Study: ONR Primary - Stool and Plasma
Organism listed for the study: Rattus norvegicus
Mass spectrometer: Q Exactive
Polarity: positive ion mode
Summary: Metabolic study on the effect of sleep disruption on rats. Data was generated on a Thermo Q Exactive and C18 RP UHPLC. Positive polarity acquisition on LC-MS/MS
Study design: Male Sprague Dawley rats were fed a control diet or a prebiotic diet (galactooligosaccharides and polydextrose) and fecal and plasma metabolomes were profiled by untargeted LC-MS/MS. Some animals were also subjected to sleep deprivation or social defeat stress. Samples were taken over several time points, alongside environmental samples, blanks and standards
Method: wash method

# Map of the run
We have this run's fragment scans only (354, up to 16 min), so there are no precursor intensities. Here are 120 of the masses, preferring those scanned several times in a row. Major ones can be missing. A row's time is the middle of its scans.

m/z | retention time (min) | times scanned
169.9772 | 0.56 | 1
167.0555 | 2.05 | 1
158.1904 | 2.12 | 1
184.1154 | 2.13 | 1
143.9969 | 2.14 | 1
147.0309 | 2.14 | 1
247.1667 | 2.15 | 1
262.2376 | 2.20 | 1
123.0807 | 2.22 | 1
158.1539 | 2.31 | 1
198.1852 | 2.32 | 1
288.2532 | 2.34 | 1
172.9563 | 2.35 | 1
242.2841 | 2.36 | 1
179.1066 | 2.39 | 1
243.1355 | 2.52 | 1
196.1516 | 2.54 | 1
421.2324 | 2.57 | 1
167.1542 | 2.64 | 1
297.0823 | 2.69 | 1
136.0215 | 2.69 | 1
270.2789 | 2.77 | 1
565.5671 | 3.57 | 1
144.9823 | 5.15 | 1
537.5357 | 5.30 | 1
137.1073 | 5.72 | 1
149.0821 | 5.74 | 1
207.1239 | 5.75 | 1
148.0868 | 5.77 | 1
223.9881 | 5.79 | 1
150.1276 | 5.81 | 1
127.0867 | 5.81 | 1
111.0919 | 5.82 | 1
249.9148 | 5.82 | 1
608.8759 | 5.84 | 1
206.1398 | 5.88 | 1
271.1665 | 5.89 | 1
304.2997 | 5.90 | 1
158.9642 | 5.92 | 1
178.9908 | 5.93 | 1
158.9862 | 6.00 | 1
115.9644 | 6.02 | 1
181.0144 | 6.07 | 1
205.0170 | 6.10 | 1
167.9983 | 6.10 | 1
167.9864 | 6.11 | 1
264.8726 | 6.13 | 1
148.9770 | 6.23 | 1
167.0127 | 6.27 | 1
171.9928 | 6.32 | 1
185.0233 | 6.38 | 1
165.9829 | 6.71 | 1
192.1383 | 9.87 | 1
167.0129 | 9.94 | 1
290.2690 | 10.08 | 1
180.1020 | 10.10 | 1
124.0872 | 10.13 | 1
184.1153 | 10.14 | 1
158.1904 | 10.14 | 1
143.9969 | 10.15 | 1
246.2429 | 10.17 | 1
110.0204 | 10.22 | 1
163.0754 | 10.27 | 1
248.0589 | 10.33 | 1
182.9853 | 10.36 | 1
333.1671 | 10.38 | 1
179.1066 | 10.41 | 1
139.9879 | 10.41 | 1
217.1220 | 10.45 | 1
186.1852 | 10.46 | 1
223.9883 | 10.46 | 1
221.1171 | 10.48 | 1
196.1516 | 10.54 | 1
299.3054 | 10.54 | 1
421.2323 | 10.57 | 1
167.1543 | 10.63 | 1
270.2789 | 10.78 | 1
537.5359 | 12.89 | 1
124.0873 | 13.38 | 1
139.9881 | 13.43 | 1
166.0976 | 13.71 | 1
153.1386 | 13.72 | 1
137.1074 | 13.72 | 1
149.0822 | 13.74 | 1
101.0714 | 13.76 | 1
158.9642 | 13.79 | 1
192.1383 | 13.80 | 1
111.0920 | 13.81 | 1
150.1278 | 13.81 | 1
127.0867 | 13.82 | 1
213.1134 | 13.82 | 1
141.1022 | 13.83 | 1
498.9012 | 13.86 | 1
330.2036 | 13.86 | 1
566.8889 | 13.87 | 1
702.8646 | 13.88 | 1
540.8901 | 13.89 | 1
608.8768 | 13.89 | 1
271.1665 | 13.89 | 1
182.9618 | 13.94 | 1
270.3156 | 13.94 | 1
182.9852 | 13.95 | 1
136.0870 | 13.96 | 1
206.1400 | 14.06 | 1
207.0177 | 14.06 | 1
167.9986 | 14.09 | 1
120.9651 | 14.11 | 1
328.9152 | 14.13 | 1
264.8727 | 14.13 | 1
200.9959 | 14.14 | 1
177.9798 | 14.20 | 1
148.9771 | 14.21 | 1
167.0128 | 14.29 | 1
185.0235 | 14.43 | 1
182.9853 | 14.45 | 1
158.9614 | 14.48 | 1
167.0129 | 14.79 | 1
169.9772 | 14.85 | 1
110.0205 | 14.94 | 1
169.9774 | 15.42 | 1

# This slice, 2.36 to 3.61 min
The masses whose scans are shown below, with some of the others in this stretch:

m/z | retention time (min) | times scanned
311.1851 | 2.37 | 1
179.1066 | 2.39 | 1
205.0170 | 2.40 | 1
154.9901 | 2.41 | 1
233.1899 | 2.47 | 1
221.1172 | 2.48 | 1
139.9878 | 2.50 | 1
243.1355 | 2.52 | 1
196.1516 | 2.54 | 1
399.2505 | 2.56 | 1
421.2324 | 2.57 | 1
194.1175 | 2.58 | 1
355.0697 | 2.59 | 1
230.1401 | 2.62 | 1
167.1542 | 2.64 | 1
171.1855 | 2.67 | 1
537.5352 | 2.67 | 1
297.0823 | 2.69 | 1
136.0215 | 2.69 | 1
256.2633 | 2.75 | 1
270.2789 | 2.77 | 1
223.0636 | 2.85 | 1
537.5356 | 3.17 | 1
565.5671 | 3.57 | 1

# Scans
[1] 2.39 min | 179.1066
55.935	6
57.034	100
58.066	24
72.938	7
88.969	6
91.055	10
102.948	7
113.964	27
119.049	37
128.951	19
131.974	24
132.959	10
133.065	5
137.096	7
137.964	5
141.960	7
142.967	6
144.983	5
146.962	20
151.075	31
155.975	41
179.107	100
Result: Ion C11H15O2+, likely [M+H]+ of C11H14O2; structure open.
Peak formulas, by exact mass: m/z 179.107 precursor | m/z 151.075 C9H11O2+ (C2H4 lost) | m/z 137.096 C9H13O+ (C2H2O lost) | m/z 133.065 C9H9O+ (C2H6O lost) | m/z 119.049 C8H7O+ (C3H8O lost) | m/z 91.055 C7H7+ (C4H8O2 lost) | m/z 57.034 C3H5O+

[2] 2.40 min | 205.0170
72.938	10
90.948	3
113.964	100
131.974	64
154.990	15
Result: Likely inorganic or metal-containing ion.

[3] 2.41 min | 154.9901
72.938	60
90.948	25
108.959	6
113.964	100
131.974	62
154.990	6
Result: Likely inorganic or metal-containing ion.

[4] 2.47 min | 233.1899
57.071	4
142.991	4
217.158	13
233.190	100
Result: Composition C16H25O+; not identified further.
Peak formulas, by exact mass: m/z 233.190 precursor | m/z 217.158 C15H21O+ (CH4 lost) | m/z 57.071 C4H9+

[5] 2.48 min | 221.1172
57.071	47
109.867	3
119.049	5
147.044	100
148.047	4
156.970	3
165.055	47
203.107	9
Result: Tentatively 3-(3-tert-butyl-4-hydroxyphenyl)prop-2-enoic acid, CC(C)(C)c1cc(C=CC(=O)O)ccc1O or a related isomer (C13H16O3, [M+H]+). Class: Cinnamic acids and derivatives.
Peak formulas, by exact mass: m/z 203.107 C13H15O2+ (H2O lost) | m/z 165.055 C9H9O3+ (C4H8 lost) | m/z 147.044 C9H7O2+ (C4H10O lost) | m/z 119.049 C8H7O+ | m/z 57.071 C4H9+
Possible structures for C13H16O3 [M+H]+ (probability): 3-(3-tert-butyl-4-hydroxyphenyl)prop-2-enoic acid, CC(C)(C)c1cc(C=CC(=O)O)ccc1O (0.32) | 3-(4-butoxyphenyl)prop-2-enoic acid, CCCCOc1ccc(C=CC(=O)O)cc1 (0.06) | 3-(5-tert-butyl-2-hydroxyphenyl)prop-2-enoic acid, CC(C)(C)c1ccc(O)c(C=CC(=O)O)c1 (0.05) | 3-[4-(2-methylpropoxy)phenyl]prop-2-enoic acid, CC(C)COc1ccc(C=CC(=O)O)cc1 (0.04) | not listed (0.53)

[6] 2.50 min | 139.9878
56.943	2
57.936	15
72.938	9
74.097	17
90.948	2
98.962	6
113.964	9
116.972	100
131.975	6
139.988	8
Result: Likely inorganic or metal-containing ion.

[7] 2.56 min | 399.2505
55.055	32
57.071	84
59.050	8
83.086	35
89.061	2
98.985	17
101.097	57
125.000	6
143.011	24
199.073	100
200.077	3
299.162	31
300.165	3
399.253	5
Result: [M+H]+ of C18H39O7P; best candidate, uncertain: Tri(butoxyethyl)phosphate, CCCCOCCOP(=O)(OCCOCCCC)OCCOCCCC.
Peak formulas, by exact mass: m/z 399.253 precursor | m/z 299.162 C12H28O6P+ | m/z 199.073 C6H16O5P+ | m/z 143.011 C2H8O5P+ | m/z 125.000 C2H6O4P+ | m/z 101.097 C6H13O+ | m/z 98.985 H4O4P+ | m/z 83.086 C6H11+ | m/z 59.050 C3H7O+ | m/z 57.071 C4H9+ | m/z 55.055 C4H7+
Possible structures for C18H39O7P [M+H]+ (probability): Tri(butoxyethyl)phosphate, CCCCOCCOP(=O)(OCCOCCCC)OCCOCCCC (0.57) | not listed (0.43)

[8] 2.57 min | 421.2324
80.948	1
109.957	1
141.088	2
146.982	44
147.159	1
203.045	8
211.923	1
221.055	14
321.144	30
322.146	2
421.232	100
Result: Elutes with scan 7, and together they fit one molecule, C18H39O7P, as [M+H]+ there and [M+Na]+ here. That would make the ion C18H39NaO7P+.
Peak formulas, by exact mass: m/z 421.232 precursor | m/z 321.144 C12H27NaO6P+ | m/z 221.055 C6H15NaO5P+ | m/z 203.045 C6H13NaO4P+ | m/z 146.982 C2H5NaO4P+ | m/z 141.088 C6H14NaO2+

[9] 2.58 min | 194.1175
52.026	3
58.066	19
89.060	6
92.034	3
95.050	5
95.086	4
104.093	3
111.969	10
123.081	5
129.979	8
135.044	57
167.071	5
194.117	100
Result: Tentatively (4-carboxyphenyl)methyl-trimethylazanium, C[N+](C)(C)Cc1ccc(C(=O)O)cc1 or a related isomer (C11H16NO2, [M]+).
Peak formulas, by exact mass: m/z 194.117 precursor | m/z 135.044 C8H7O2+ (C3H9N lost) | m/z 123.081 C8H11O+ (C3H5NO lost) | m/z 95.086 C7H11+ (C4H5NO2 lost) | m/z 95.050 C6H7O+ (C5H9NO lost) | m/z 58.066 C3H8N+
Possible structures for C11H16NO2 [M]+ (probability): (4-carboxyphenyl)methyl-trimethylazanium, C[N+](C)(C)Cc1ccc(C(=O)O)cc1 (0.34) | (3-carboxyphenyl)methyl-trimethylazanium, C[N+](C)(C)Cc1cccc(C(=O)O)c1 (0.06) | not listed (0.60)

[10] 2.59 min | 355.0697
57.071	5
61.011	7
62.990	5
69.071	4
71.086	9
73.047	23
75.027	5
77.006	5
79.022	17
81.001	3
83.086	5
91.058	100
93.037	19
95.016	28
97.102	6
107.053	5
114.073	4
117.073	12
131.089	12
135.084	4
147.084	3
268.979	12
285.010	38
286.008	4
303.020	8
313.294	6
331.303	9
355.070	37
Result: No formula scored well. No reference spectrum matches.

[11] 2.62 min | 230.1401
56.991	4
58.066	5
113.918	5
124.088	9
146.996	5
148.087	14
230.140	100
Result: Composition C12H16N5+; not identified further. This scan alone may not settle the call.
Peak formulas, by exact mass: m/z 230.140 precursor | m/z 148.087 C8H10N3+ (C4H6N2 lost) | m/z 124.088 C6H10N3+ | m/z 58.066 C3H8N+

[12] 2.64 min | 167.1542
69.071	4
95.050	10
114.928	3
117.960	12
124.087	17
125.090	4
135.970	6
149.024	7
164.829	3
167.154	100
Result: No formula scored well. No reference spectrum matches.

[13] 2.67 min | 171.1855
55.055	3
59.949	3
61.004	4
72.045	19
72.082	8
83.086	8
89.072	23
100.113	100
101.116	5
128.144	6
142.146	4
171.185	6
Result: Ion C10H23N2+, likely [M+H]+ of C10H22N2; structure open.
Peak formulas, by exact mass: m/z 171.185 precursor | m/z 128.144 C8H18N+ (C2H5N lost) | m/z 100.113 C6H14N+ (C4H9N lost) | m/z 83.086 C6H11+ (C4H12N2 lost) | m/z 72.082 C4H10N+ (C6H13N lost)

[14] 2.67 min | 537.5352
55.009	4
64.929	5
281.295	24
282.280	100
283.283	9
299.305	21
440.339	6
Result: Tentatively N-[2-(hexadecanoylamino)ethyl]hexadecanamide, CCCCCCCCCCCCCCCC(=O)NCCNC(=O)CCCCCCCCCCCCCCC or a related isomer (C34H68N2O2, [M+H]+). Class: Fatty Acyls.
Peak formulas, by exact mass: m/z 299.305 C18H39N2O+ | m/z 282.280 C18H36NO+ | m/z 281.295 C18H37N2+
Possible structures for C34H68N2O2 [M+H]+ (probability): N-[2-(hexadecanoylamino)ethyl]hexadecanamide, CCCCCCCCCCCCCCCC(=O)NCCNC(=O)CCCCCCCCCCCCCCC (0.39) | not listed (0.61)

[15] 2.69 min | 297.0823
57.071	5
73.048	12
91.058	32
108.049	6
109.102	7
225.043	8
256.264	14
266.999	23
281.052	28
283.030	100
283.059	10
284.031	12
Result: Likely iron adduct ion: FeC10H25O4S+.

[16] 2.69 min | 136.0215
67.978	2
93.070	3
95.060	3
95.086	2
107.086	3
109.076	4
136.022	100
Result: Best ion formula, uncertain: C7H6NS+. This scan alone may not settle the call.

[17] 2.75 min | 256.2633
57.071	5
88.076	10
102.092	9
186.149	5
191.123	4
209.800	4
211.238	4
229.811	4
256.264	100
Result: Ion C16H34NO+, likely [M+H]+ of C16H33NO; structure open.
Peak formulas, by exact mass: m/z 256.264 precursor | m/z 102.092 C5H12NO+ | m/z 88.076 C4H10NO+ | m/z 57.071 C4H9+
Possible structures for C16H33NO [M+H]+ (probability): 4-Dodecylmorpholine, CCCCCCCCCCCCN1CCOCC1 (0.49) | Palmitamide, CCCCCCCCCCCCCCCC(N)=O (0.10) | not listed (0.41)

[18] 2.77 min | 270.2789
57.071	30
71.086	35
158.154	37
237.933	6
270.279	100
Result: Ion C17H36NO+, likely [M+H]+ of C17H35NO; structure open.
Peak formulas, by exact mass: m/z 270.279 precursor | m/z 158.154 C9H20NO+ | m/z 71.086 C5H11+ | m/z 57.071 C4H9+
Possible structures for C17H35NO [M+H]+ (probability): N,N-bis(2-ethylhexyl)formamide, CCCCC(CC)CN(C=O)CC(CC)CCCC (0.15) | N,N-dioctylformamide, CCCCCCCCN(C=O)CCCCCCCC (0.06) | N-octylnonanamide, CCCCCCCCNC(=O)CCCCCCCC (0.04) | not listed (0.75)

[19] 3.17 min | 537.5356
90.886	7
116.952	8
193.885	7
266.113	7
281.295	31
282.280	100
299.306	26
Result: Tentatively N-[2-(hexadecanoylamino)ethyl]hexadecanamide, CCCCCCCCCCCCCCCC(=O)NCCNC(=O)CCCCCCCCCCCCCCC or a related isomer (C34H68N2O2, [M+H]+).
Peak formulas, by exact mass: m/z 299.306 C18H39N2O+ | m/z 282.280 C18H36NO+ | m/z 281.295 C18H37N2+
Possible structures for C34H68N2O2 [M+H]+ (probability): N-[2-(hexadecanoylamino)ethyl]hexadecanamide, CCCCCCCCCCCCCCCC(=O)NCCNC(=O)CCCCCCCCCCCCCCC (0.42) | 2-hexyl-N-[2-(2-hexyldecanoylamino)ethyl]decanamide, CCCCCCCCC(CCCCCC)C(=O)NCCNC(=O)C(CCCCCC)CCCCCCCC (0.04) | not listed (0.54)

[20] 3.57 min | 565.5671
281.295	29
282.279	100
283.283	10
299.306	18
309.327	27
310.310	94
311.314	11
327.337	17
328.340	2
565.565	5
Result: Ion C36H73N2O2+, likely [M+H]+ of C36H72N2O2; structure open.
Peak formulas, by exact mass: m/z 565.565 precursor | m/z 327.337 C20H43N2O+ | m/z 310.310 C20H40NO+ | m/z 309.327 C20H41N2+ | m/z 299.306 C18H39N2O+ | m/z 282.279 C18H36NO+ | m/z 281.295 C18H37N2+
Possible structures for C36H72N2O2 [M+H]+ (probability): N-[2-(hexadecanoylamino)ethyl]octadecanamide, CCCCCCCCCCCCCCCCCC(=O)NCCNC(=O)CCCCCCCCCCCCCCC (0.58) | not listed (0.42)

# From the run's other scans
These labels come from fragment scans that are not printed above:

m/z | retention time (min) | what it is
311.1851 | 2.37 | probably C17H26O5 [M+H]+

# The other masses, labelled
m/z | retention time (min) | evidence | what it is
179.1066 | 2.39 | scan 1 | probably C11H14O2 [M+H]+
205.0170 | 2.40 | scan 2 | probably an inorganic or metal-containing ion
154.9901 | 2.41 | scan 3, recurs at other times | probably an inorganic or metal-containing ion (perhaps background, or a peak's tail)
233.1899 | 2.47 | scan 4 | C16H25O+
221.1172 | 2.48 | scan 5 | tentatively 3-(3-tert-butyl-4-hydroxyphenyl)prop-2-enoic acid or an isomer, C13H16O3 [M+H]+, usually a lab contaminant
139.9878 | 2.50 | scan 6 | probably an inorganic or metal-containing ion
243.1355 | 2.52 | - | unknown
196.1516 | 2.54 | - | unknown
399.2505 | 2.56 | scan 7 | tentatively Tri(butoxyethyl)phosphate, C18H39O7P [M+H]+, usually a lab contaminant
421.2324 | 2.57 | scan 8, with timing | probably [M+Na]+ of the molecule that gives 399.2505 (tentatively Tri(butoxyethyl)phosphate), usually a lab contaminant
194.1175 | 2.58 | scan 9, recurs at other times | tentatively (4-carboxyphenyl)methyl-trimethylazanium or an isomer, C11H16NO2 [M]+, usually a lab contaminant (perhaps background, or a peak's tail)
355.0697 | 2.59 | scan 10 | unknown
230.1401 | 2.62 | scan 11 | probably C12H16N5+
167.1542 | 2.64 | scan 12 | unknown
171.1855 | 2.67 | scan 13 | probably C10H22N2 [M+H]+
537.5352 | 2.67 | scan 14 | tentatively N-[2-(hexadecanoylamino)ethyl]hexadecanamide or an isomer, C34H68N2O2 [M+H]+, usually a lab contaminant
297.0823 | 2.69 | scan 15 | probably an iron adduct ion
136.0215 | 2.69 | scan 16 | tentatively C7H6NS+
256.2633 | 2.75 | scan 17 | probably C16H33NO [M+H]+
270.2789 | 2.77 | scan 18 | probably C17H35NO [M+H]+
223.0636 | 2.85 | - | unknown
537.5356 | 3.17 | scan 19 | tentatively N-[2-(hexadecanoylamino)ethyl]hexadecanamide or an isomer, C34H68N2O2 [M+H]+, usually a lab contaminant
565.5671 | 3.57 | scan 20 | probably C36H72N2O2 [M+H]+

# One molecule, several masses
- At 2.56 min, 2 masses probably come from one molecule, tentatively Tri(butoxyethyl)phosphate (C18H39O7P), usually a lab contaminant: 399.2505 [M+H]+ and 421.2324 [M+Na]+.